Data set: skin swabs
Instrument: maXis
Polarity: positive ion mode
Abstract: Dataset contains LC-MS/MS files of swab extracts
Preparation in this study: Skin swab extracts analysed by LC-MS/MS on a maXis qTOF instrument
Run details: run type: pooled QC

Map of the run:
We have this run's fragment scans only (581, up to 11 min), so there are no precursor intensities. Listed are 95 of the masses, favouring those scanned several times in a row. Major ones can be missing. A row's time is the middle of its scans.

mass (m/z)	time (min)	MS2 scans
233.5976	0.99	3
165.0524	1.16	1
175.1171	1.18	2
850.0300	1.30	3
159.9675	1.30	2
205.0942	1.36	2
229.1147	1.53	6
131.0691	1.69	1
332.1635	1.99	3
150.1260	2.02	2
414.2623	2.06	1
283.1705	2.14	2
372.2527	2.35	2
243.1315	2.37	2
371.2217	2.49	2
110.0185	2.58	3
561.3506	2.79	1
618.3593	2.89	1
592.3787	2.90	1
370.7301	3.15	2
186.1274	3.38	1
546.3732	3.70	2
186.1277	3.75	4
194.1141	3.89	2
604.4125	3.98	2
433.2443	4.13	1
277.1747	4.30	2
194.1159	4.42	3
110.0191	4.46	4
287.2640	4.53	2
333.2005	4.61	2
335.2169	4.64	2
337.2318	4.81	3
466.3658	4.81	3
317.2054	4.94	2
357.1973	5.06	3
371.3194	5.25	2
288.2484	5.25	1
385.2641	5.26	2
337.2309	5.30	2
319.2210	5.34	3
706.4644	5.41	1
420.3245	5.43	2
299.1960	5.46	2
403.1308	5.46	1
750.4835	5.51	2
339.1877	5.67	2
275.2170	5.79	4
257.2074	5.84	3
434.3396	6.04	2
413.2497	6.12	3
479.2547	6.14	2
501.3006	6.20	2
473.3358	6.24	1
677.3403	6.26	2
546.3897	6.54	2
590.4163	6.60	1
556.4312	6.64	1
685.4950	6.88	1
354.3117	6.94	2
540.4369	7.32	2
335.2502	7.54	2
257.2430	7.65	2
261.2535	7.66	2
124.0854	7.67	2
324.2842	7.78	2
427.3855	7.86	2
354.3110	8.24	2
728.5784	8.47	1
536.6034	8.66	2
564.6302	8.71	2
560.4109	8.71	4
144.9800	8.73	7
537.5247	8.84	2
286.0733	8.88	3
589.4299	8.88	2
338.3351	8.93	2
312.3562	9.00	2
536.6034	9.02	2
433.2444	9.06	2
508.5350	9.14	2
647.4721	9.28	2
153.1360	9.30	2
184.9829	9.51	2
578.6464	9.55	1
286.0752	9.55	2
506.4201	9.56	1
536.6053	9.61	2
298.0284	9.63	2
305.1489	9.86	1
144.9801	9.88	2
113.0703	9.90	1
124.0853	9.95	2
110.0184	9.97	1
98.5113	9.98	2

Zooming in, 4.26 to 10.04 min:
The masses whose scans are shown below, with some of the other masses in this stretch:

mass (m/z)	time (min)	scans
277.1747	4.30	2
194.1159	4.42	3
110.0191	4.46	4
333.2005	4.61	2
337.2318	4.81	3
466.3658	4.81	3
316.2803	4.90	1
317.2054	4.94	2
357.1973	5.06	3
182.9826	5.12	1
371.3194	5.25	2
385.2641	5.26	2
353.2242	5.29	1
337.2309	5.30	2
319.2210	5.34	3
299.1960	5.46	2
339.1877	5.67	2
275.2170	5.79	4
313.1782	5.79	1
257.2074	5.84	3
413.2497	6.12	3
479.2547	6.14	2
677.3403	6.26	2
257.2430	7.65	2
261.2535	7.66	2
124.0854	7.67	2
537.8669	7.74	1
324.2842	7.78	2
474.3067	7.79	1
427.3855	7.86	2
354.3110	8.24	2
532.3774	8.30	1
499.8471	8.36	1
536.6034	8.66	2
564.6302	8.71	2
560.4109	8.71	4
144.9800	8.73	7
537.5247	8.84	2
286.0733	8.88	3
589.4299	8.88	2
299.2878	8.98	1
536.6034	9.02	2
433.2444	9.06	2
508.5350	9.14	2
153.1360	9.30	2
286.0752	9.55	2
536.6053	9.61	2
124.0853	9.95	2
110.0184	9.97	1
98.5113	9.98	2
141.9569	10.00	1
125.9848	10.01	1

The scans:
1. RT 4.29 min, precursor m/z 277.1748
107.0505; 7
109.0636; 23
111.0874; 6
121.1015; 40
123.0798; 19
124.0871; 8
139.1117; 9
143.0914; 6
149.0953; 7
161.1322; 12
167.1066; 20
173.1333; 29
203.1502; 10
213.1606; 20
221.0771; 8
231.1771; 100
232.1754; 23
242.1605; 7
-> Precursor loses CH2O2 + H2O to 213.1606. Small ions: 121.1015 C9H13+. No confident formula. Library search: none.

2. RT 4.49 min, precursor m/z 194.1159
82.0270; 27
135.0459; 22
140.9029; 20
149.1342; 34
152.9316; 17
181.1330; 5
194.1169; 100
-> Ion formula probably C11H16NO2+. A better scan would help confirm this.

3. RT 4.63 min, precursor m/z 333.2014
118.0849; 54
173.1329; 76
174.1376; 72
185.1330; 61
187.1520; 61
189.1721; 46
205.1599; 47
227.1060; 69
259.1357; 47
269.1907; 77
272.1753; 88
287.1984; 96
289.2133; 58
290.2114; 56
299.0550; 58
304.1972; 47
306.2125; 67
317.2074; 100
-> Composition C20H29O4+; not identified further. A better scan would help confirm this.

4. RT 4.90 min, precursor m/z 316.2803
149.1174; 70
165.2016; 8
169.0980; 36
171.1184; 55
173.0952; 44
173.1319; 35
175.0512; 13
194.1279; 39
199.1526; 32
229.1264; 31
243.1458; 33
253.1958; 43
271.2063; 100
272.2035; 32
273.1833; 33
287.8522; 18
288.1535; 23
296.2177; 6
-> Ion formula probably C18H38NO3+. A better scan would help confirm this. Some main peaks are unassigned, so the spectrum may be mixed.

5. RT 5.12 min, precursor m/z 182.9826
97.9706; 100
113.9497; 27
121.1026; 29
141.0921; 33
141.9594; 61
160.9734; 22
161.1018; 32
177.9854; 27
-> Reads as inorganic or metal-containing ion. A better scan would help confirm this. Confidence 0.52.

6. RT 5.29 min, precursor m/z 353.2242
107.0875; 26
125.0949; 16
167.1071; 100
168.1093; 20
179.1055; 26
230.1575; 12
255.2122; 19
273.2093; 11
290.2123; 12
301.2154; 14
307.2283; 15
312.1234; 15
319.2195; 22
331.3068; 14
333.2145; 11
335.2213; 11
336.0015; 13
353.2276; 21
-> Ion formula probably C22H29N2O2+. A better scan would help confirm this. Confidence 0.72.
Peak assignments: 255.2122 = C19H27+ (C3H2N2O2 lost); 179.1055 = C11H15O2+; 167.1071 = C10H15O2+; 125.0949 = C8H13O+

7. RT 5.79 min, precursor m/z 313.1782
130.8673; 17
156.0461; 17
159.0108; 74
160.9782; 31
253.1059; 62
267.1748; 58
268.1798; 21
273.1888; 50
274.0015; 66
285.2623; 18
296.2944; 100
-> Ion formula probably C15H30KO4+. This ion alone may not settle the call.

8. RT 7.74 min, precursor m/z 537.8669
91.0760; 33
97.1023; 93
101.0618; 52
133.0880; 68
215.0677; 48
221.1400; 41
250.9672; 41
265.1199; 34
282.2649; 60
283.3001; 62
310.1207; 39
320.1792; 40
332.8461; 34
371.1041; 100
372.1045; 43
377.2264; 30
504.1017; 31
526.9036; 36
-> Small ions: 97.1023 C7H13+, 91.0760 C4H11O2+. No confident formula. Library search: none.

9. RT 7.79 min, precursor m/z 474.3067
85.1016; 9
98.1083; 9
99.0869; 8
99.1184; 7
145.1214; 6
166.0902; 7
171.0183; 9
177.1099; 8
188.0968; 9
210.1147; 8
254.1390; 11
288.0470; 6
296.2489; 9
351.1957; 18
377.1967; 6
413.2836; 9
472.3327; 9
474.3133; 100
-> Small ions: 99.1184 C7H15+, 85.1016 C6H13+. No confident formula. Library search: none.

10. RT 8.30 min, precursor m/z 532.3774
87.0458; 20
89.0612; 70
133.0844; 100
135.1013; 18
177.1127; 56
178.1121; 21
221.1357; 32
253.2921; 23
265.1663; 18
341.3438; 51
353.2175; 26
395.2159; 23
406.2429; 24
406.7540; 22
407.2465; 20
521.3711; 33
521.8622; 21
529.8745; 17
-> Small ions: 89.0612 C4H9O2+, 87.0458 C4H7O2+. Formula candidates: C28H55NO6P+, score 0.15. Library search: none.

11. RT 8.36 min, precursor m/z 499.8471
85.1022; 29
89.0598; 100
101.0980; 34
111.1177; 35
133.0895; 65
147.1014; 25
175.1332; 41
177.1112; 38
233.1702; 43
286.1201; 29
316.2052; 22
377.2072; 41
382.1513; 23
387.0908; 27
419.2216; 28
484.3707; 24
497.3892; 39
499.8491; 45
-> Small ions: 111.1177 C8H15+, 89.0598 C4H9O2+, 85.1022 C6H13+. No confident formula. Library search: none.

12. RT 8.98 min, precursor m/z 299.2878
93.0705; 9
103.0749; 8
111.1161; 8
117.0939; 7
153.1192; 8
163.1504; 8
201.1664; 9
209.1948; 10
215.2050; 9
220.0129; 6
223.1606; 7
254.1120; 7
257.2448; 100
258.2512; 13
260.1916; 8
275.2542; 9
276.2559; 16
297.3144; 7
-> Small ions: 93.0705 C7H9+. No confident formula. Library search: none.

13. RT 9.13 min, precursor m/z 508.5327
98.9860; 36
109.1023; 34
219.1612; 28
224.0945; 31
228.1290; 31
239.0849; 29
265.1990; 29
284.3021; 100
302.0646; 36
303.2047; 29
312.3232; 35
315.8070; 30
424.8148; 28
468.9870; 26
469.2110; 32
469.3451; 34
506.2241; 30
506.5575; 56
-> Small ions: 109.1023 C8H13+. No confident formula. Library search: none.

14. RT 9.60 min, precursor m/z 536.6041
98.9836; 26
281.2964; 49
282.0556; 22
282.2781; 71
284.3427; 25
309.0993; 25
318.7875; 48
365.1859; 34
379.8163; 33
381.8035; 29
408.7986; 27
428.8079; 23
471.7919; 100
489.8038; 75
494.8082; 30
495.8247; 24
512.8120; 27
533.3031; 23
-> No confident formula. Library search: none.

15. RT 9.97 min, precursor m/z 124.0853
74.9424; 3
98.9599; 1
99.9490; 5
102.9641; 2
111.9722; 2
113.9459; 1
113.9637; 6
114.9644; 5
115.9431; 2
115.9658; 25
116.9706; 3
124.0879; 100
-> Ion formula probably C6H10N3+. A better scan would help confirm this.

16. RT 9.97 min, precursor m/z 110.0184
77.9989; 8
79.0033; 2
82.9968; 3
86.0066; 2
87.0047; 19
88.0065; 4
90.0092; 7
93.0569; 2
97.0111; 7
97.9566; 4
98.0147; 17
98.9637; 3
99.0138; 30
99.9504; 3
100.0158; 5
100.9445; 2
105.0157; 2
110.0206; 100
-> Reads as inorganic or metal-containing ion. A better scan would help confirm this. Confidence 0.80.

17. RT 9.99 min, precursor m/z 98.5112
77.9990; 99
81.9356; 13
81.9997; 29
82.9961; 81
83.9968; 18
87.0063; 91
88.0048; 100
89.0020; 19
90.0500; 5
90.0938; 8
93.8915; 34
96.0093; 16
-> No confident formula. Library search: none.

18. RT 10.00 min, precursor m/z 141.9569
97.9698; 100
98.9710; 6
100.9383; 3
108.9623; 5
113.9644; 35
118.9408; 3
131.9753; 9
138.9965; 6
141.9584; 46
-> Reads as inorganic or metal-containing ion. Confidence 0.80.

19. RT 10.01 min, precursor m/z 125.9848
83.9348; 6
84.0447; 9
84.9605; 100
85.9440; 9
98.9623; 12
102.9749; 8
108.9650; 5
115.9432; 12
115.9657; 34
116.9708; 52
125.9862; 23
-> Reads as inorganic or metal-containing ion. Confidence 0.80.

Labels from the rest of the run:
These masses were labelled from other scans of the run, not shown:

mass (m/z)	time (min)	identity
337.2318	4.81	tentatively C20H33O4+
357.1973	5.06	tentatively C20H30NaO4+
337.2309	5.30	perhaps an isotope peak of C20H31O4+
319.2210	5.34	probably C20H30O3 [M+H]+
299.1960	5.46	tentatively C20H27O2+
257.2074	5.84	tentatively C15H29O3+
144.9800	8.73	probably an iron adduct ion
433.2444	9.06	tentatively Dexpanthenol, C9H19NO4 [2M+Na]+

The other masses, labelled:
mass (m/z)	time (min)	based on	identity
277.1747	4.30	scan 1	unknown
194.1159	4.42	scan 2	tentatively C11H16NO2+
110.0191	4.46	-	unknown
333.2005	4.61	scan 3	probably C20H29O4+
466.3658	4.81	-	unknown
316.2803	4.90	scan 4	tentatively C18H38NO3+ (the spectrum may be mixed)
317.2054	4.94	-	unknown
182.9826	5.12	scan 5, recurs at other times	probably an inorganic or metal-containing ion (perhaps background, or a peak's tail)
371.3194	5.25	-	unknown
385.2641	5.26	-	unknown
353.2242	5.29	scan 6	tentatively C22H29N2O2+
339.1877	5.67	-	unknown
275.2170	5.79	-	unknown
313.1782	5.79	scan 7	tentatively C15H30KO4+
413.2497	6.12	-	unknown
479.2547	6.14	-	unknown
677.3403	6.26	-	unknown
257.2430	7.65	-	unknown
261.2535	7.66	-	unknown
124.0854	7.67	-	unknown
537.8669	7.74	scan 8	unknown
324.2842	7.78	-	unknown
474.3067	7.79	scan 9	unknown
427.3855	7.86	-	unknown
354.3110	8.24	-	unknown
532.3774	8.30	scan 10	unknown
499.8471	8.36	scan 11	unknown
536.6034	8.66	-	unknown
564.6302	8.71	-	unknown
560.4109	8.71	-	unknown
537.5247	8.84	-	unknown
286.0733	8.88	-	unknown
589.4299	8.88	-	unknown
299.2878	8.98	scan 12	unknown
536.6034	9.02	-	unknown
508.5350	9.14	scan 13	unknown
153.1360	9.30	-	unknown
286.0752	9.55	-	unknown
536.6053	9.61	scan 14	unknown
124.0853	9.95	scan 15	tentatively C6H10N3+
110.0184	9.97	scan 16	probably an inorganic or metal-containing ion
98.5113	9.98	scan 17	unknown
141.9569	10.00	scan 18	probably an inorganic or metal-containing ion
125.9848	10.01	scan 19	probably an inorganic or metal-containing ion